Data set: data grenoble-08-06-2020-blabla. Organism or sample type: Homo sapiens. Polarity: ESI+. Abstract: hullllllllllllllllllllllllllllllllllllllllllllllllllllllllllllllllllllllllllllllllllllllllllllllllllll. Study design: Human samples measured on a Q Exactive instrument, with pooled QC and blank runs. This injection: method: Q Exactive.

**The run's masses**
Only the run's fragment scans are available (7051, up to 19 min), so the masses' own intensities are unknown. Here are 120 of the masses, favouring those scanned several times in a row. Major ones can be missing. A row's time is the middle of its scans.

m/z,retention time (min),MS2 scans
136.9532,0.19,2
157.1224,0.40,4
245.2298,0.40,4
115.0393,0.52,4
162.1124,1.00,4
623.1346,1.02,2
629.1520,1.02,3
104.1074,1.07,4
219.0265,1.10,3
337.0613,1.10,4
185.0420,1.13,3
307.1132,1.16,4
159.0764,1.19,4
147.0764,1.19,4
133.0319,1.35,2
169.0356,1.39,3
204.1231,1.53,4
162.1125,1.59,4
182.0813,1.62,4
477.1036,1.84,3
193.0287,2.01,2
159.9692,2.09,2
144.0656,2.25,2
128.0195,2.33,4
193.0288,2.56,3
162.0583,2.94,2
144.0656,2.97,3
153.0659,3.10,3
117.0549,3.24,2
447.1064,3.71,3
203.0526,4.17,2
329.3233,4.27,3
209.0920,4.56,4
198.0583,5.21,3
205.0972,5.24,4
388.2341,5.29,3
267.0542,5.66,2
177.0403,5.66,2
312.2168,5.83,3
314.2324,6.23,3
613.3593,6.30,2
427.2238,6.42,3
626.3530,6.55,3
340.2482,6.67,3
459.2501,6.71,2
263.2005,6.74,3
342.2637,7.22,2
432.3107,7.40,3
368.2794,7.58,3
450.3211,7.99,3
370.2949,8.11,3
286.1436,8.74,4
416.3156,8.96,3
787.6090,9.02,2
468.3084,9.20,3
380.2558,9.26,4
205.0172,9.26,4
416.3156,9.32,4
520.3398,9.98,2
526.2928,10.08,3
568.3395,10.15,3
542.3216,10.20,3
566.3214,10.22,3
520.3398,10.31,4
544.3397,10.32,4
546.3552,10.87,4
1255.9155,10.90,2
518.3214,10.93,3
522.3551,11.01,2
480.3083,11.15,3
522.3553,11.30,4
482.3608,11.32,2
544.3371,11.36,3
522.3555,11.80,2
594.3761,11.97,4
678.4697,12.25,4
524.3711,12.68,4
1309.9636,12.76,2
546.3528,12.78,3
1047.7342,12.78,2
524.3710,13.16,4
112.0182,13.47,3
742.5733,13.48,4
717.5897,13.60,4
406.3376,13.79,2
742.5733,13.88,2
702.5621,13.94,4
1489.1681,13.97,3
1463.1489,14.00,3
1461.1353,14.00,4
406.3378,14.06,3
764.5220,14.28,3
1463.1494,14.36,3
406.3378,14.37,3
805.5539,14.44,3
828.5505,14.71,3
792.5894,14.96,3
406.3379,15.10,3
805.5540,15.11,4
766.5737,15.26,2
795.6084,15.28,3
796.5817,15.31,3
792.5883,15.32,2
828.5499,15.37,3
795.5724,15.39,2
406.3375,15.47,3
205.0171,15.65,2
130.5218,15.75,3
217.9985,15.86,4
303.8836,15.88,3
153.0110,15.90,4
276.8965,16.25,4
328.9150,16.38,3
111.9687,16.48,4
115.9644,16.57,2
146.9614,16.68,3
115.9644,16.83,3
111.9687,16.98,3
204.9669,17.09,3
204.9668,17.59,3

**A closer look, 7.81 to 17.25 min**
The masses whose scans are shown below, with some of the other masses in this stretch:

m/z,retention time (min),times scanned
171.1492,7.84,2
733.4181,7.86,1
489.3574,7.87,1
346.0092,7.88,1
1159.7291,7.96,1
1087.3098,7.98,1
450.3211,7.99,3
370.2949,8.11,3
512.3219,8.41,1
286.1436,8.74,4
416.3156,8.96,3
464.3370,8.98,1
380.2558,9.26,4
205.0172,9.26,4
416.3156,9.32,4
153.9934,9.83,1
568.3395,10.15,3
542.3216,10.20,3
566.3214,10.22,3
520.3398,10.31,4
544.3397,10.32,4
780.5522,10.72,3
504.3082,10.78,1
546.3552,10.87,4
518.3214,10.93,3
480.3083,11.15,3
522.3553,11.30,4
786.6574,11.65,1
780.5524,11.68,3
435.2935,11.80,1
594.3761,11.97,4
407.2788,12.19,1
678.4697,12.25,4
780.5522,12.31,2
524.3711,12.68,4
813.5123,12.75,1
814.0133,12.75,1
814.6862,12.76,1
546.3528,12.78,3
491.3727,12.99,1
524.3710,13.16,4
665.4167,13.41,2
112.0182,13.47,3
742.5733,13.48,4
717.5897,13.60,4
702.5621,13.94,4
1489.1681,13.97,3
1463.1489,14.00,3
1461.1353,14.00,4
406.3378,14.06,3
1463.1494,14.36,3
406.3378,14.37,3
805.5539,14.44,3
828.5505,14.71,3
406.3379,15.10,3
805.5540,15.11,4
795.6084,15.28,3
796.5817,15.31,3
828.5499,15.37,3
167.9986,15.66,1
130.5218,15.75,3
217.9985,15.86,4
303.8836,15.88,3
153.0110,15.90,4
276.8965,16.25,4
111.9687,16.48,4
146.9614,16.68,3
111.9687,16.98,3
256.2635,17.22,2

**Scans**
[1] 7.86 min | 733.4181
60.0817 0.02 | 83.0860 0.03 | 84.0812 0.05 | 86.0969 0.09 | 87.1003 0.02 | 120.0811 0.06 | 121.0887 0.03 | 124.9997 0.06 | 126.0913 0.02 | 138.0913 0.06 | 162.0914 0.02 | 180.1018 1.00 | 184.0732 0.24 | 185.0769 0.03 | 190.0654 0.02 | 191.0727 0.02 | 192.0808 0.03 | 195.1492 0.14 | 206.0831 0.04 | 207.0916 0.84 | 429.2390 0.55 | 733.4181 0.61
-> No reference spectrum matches. Formula: undetermined. Small ions: 138.0913 C8H12NO+, 120.0811 C8H10N+, 86.0969 C5H12N+.

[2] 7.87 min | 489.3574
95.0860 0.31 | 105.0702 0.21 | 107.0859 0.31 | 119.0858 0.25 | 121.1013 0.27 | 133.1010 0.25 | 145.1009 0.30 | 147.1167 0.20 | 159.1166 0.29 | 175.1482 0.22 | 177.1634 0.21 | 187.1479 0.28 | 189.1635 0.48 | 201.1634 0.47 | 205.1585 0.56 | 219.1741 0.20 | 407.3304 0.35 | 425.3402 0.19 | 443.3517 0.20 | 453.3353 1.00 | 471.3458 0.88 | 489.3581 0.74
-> C30H49O5+; most likely C30H48O5 as [M+H]+. No structure assigned. Class: Prenol lipids.
Fragment ions: m/z 95.0860 C7H11+; m/z 105.0702 C8H9+; m/z 107.0859 C8H11+; m/z 119.0858 C9H11+; m/z 121.1013 C9H13+; m/z 133.1010 C10H13+; m/z 145.1009 C11H13+; m/z 147.1167 C11H15+; m/z 159.1166 C12H15+; m/z 175.1482 C13H19+; m/z 177.1634 C13H21+; m/z 187.1479 C14H19+; m/z 189.1635 C14H21+; m/z 205.1585 C14H21O+; m/z 219.1741 C15H23O+; m/z 489.3581 C30H49O5+ (precursor)

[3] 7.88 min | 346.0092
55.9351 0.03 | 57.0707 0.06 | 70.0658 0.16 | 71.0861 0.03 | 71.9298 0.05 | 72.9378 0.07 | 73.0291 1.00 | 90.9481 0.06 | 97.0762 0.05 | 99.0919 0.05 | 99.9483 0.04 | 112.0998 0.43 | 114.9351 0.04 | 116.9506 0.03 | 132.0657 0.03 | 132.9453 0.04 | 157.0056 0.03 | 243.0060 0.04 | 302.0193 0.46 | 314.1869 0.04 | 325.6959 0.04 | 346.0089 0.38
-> Reads as iron adduct ion (FeC10H14N2O8+).

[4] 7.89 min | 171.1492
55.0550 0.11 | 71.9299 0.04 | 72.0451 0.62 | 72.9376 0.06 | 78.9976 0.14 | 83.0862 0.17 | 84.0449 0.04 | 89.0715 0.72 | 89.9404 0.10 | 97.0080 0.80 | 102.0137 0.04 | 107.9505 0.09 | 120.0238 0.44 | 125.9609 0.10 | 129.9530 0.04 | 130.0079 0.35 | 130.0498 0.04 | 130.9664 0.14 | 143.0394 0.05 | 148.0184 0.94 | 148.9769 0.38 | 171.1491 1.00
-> C9H19N2O+; most likely C9H18N2O as [M+H]+. No structure assigned. Some main peaks are unassigned, so the spectrum may be mixed.

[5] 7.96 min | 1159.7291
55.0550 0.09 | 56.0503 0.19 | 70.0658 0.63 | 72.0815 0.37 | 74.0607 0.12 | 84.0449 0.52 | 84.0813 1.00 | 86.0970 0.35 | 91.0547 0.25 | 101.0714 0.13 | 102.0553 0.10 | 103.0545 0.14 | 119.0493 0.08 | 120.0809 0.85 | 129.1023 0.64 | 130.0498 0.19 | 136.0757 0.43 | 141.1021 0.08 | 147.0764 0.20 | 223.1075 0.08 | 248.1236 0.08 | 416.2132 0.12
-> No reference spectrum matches. Formula: undetermined. Small ions: 136.0757 C8H10NO+, 129.1023 C6H13N2O+, 120.0809 C8H10N+, 119.0493 C8H7O+, 103.0545 C8H7+, 102.0553 C4H8NO2+, 101.0714 C4H9N2O+, 91.0547 C7H7+, 86.0970 C5H12N+, 84.0813 C5H10N+, 84.0449 C4H6NO+, 74.0607 C3H8NO+, 72.0815 C4H10N+, 70.0658 C4H8N+.

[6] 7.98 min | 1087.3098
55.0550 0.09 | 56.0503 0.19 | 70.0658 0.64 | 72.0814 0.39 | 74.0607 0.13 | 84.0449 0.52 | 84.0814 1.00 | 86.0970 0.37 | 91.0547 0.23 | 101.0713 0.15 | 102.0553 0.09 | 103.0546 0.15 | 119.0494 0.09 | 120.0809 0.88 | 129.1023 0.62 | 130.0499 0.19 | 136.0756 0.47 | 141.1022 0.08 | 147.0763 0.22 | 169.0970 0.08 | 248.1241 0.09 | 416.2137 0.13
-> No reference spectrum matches. Formula: undetermined. Small ions: 130.0499 C5H8NO3+, 129.1023 C6H13N2O+, 120.0809 C8H10N+, 103.0546 C8H7+, 102.0553 C4H8NO2+, 101.0713 C4H9N2O+, 91.0547 C7H7+, 86.0970 C5H12N+, 84.0814 C5H10N+, 84.0449 C4H6NO+, 74.0607 C3H8NO+, 72.0814 C4H10N+, 70.0658 C4H8N+.

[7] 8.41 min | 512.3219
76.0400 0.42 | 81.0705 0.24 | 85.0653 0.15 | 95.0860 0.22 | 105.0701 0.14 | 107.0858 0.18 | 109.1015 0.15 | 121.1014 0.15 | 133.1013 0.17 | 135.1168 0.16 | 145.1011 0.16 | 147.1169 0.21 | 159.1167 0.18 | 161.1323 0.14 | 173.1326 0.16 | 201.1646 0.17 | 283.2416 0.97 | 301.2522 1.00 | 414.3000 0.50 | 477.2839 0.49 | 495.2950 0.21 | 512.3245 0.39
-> Tentative composition C27H46NO8+. Class: Steroids and steroid derivatives.
Fragment ions: m/z 81.0705 C6H9+; m/z 85.0653 C5H9O+; m/z 95.0860 C7H11+; m/z 105.0701 C8H9+; m/z 107.0858 C8H11+; m/z 109.1015 C8H13+; m/z 121.1014 C9H13+; m/z 133.1013 C10H13+; m/z 135.1168 C10H15+; m/z 145.1011 C11H13+; m/z 147.1169 C11H15+; m/z 159.1167 C12H15+; m/z 161.1323 C12H17+; m/z 173.1326 C13H17+; m/z 201.1646 C15H21+; m/z 512.3245 C27H46NO8+ (precursor)

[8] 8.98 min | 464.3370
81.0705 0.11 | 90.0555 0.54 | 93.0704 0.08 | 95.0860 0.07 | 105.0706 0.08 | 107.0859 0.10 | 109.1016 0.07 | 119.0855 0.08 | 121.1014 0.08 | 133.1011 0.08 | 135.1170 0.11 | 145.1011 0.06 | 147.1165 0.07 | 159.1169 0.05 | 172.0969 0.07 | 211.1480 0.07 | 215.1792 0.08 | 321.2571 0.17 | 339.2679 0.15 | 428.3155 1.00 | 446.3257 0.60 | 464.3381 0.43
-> Composition C27H46NO5+; not identified further.

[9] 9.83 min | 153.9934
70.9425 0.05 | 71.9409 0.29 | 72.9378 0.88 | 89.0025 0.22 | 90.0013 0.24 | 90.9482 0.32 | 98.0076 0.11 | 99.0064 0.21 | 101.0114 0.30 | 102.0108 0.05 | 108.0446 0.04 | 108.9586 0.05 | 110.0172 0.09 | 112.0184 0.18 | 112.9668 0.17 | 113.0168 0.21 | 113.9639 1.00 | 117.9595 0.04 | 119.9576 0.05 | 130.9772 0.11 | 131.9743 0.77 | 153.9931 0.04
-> Likely inorganic or metal-containing ion.

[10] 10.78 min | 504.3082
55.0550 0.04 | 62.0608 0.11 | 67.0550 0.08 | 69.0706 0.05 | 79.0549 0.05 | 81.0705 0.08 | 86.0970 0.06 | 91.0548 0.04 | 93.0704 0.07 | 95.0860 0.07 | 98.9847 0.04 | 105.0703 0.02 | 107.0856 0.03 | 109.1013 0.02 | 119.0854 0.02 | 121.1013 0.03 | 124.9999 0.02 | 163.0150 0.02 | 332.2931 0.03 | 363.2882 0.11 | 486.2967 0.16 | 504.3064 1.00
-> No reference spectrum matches. Formula: undetermined. Small ions: 121.1013 C9H13+, 109.1013 C8H13+, 107.0856 C8H11+, 105.0703 C8H9+, 95.0860 C7H11+, 93.0704 C7H9+, 91.0548 C7H7+, 86.0970 C5H12N+, 81.0705 C6H9+, 79.0549 C6H7+, 69.0706 C5H9+.

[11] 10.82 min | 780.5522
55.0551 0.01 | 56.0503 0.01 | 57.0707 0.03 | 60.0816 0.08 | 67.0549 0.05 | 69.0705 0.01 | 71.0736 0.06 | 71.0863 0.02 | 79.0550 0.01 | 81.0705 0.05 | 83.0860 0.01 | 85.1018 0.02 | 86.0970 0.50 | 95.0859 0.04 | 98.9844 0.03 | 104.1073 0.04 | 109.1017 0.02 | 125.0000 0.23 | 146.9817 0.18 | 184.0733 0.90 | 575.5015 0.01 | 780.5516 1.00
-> Tentative composition C42H80NNaO8P+. This ion alone may not settle the call.
Fragment ions: m/z 60.0816 C3H10N+; m/z 67.0549 C5H7+; m/z 81.0705 C6H9+; m/z 86.0970 C5H12N+; m/z 95.0859 C7H11+; m/z 104.1073 C5H14NO+; m/z 146.9817 C2H5NaO4P+; m/z 780.5516 C42H80NNaO8P+ (precursor)

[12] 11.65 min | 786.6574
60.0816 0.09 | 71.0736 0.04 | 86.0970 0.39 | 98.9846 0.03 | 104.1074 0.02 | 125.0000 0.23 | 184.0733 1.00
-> Probably SM 40:2;O2, C45H89N2O6P, as [M+H]+. The selected precursor is its M+1 isotope peak.

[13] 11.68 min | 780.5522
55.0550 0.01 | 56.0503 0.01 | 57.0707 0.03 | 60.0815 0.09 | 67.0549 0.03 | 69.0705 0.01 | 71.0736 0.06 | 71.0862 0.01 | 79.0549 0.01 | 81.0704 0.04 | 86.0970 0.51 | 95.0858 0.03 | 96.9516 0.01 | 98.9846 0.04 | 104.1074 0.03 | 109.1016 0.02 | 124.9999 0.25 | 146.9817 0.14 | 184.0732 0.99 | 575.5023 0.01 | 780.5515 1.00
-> Tentative composition C42H80NNaO8P+. Class: Glycerophospholipids. This ion alone may not settle the call.
Fragment ions: m/z 60.0815 C3H10N+; m/z 81.0704 C6H9+; m/z 86.0970 C5H12N+; m/z 146.9817 C2H5NaO4P+; m/z 780.5515 C42H80NNaO8P+ (precursor)

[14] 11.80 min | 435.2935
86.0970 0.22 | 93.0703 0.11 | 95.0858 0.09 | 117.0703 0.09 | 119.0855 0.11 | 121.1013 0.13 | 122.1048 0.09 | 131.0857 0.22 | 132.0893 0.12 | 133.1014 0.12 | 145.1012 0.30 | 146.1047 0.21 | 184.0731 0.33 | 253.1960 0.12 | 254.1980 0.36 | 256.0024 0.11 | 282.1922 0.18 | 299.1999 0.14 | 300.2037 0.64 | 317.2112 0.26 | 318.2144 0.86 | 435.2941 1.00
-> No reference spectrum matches. Formula: undetermined. Small ions: 133.1014 C10H13+, 131.0857 C10H11+, 121.1013 C9H13+, 119.0855 C9H11+, 117.0703 C9H9+, 95.0858 C7H11+, 93.0703 C7H9+, 86.0970 C5H12N+.

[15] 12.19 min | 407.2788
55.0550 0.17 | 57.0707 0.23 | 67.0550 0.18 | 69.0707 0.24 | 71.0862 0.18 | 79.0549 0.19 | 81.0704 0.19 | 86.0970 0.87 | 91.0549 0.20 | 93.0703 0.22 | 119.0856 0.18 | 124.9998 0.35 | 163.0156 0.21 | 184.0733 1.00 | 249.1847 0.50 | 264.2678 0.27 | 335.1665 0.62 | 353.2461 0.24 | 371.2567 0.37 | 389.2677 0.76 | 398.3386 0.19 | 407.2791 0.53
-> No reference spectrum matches. Formula: undetermined. Small ions: 119.0856 C9H11+, 93.0703 C7H9+, 91.0549 C7H7+, 86.0970 C5H12N+, 81.0704 C6H9+, 79.0549 C6H7+, 71.0862 C5H11+.

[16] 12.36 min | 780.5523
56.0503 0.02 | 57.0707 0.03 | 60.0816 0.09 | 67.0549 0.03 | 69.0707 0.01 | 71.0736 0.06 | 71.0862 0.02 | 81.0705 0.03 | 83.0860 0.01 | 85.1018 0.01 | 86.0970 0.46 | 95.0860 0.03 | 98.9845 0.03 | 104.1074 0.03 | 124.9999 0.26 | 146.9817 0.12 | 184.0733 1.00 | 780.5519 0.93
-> Tentative composition C42H80NNaO8P+. This ion alone may not settle the call.
Fragment ions: m/z 60.0816 C3H10N+; m/z 86.0970 C5H12N+; m/z 146.9817 C2H5NaO4P+; m/z 780.5519 C42H80NNaO8P+ (precursor)

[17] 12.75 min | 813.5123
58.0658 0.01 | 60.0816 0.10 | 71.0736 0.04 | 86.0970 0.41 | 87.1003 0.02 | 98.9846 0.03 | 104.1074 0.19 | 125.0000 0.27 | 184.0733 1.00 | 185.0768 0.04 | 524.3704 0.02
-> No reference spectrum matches. Formula: undetermined. Small ions: 104.1074 C5H14NO+, 86.0970 C5H12N+.

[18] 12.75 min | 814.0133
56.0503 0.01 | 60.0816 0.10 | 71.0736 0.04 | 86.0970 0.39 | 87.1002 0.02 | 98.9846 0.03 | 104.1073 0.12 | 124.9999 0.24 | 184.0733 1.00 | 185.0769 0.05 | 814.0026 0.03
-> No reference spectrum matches. Formula: undetermined. Small ions: 104.1073 C5H14NO+, 86.0970 C5H12N+.

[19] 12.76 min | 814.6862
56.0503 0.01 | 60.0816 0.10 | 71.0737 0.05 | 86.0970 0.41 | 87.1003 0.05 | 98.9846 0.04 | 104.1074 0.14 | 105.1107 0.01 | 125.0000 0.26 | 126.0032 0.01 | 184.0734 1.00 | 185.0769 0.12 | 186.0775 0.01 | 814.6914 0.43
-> [M+H]+ of SM 42:2;O2, C47H93N2O6P. The selected precursor is its M+1 isotope peak.

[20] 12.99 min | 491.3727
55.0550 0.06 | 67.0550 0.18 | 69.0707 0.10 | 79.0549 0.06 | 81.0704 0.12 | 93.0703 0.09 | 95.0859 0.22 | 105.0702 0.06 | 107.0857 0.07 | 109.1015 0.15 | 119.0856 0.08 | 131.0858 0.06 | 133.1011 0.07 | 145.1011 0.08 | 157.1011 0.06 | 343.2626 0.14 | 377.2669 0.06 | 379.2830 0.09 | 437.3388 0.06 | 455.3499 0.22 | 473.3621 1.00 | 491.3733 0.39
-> Composition C30H51O5+; not identified further.

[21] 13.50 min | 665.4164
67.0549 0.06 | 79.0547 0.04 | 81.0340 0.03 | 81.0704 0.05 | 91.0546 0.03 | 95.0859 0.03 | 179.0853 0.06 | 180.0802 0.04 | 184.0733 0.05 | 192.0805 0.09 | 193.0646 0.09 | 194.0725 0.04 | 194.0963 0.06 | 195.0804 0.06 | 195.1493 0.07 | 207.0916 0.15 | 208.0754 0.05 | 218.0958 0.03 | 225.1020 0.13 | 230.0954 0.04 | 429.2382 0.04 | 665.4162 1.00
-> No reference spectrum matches. Formula: undetermined. Small ions: 95.0859 C7H11+, 91.0546 C7H7+, 81.0704 C6H9+, 81.0340 C5H5O+, 79.0547 C6H7+, 67.0549 C5H7+.

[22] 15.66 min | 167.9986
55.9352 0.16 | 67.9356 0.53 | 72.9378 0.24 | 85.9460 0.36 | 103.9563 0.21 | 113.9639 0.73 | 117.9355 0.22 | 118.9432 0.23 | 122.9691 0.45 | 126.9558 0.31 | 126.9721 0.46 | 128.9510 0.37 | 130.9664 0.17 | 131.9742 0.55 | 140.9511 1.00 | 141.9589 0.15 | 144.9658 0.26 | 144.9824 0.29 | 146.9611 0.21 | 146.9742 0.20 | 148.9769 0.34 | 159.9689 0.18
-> Likely inorganic or metal-containing ion.

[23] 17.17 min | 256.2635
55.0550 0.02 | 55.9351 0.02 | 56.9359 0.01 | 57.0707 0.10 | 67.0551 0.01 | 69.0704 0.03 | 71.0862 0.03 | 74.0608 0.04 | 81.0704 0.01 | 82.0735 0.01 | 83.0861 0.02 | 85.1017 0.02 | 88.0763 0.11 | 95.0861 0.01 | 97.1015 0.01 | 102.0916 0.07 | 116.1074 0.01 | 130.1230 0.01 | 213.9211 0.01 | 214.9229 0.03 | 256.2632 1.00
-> [M+H]+ of C16H33NO; probably Palmitamide, CCCCCCCCCCCCCCCC(N)=O or a near isomer. Class: Fatty Acyls.
Fragment ions: m/z 55.0550 C4H7+; m/z 57.0707 C4H9+; m/z 67.0551 C5H7+; m/z 69.0704 C5H9+; m/z 71.0862 C5H11+; m/z 74.0608 C3H8NO+; m/z 81.0704 C6H9+; m/z 83.0861 C6H11+; m/z 85.1017 C6H13+; m/z 88.0763 C4H10NO+; m/z 95.0861 C7H11+; m/z 97.1015 C7H13+; m/z 102.0916 C5H12NO+; m/z 116.1074 C6H14NO+; m/z 130.1230 C7H16NO+; m/z 256.2632 C16H34NO+ (precursor)
Possible structures for C16H33NO [M+H]+ (probability): Palmitamide, CCCCCCCCCCCCCCCC(N)=O (0.43); other (0.57)

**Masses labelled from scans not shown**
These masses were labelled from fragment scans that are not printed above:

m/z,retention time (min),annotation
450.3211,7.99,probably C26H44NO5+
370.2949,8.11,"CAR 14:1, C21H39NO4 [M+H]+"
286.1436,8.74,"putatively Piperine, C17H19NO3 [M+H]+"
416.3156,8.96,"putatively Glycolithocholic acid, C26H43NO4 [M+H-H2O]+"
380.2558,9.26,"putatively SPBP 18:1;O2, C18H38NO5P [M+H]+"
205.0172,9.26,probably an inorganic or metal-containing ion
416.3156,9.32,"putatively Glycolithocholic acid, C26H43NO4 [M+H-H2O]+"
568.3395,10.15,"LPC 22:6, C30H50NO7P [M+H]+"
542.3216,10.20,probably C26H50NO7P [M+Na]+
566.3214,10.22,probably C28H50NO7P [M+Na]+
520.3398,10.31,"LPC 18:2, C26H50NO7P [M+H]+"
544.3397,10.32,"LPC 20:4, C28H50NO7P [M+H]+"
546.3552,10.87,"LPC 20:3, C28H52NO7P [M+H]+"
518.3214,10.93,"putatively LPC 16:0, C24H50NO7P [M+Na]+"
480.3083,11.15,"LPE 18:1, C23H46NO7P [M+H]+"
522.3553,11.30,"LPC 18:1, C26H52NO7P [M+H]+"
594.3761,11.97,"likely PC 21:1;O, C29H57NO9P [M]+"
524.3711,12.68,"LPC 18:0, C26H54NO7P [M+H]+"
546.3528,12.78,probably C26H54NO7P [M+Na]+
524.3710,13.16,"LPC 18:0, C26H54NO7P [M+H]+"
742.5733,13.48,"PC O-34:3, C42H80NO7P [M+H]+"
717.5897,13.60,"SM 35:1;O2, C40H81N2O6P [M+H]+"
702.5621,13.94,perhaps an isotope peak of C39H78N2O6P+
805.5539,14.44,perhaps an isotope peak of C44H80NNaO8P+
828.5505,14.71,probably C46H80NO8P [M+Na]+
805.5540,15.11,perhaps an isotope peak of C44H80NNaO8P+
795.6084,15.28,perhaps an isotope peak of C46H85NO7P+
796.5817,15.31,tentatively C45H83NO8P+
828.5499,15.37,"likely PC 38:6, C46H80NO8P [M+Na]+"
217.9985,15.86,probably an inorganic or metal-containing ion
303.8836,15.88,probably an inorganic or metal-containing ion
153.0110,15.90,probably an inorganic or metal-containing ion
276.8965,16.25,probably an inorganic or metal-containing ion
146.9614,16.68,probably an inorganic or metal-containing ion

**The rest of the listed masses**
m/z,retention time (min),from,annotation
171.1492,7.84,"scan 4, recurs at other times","probably C9H18N2O [M+H]+ (the spectrum may be mixed) (perhaps background, or a peak's tail)"
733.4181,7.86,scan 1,unknown
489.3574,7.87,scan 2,probably C30H48O5 [M+H]+
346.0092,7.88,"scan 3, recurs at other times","probably an iron adduct ion (perhaps background, or a peak's tail)"
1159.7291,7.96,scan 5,unknown
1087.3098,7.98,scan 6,unknown
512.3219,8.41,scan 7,tentatively C27H46NO8+
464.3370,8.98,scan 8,probably C27H46NO5+
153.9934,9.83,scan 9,probably an inorganic or metal-containing ion
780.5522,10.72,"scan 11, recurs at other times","tentatively C42H80NNaO8P+ (perhaps background, or a peak's tail)"
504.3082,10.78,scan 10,unknown
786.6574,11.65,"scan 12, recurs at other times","perhaps an isotope peak of C45H90N2O6P+ (perhaps background, or a peak's tail)"
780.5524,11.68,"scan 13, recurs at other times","tentatively C42H80NNaO8P+ (perhaps background, or a peak's tail)"
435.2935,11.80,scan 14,unknown
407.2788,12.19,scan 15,unknown
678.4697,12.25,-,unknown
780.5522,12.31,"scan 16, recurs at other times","tentatively C42H80NNaO8P+ (perhaps background, or a peak's tail)"
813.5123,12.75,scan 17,unknown
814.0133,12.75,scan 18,unknown
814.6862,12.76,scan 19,perhaps an isotope peak of C47H94N2O6P+
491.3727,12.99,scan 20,probably C30H51O5+
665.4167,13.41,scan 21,unknown
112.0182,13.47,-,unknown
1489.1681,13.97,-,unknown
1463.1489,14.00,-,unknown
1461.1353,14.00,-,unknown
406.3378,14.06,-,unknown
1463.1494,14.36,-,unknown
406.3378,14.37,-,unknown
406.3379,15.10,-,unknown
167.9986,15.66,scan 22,probably an inorganic or metal-containing ion
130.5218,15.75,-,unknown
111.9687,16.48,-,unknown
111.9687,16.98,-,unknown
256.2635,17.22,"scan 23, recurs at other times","likely Palmitamide or an isomer, C16H33NO [M+H]+, usually a lab contaminant (perhaps background, or a peak's tail)"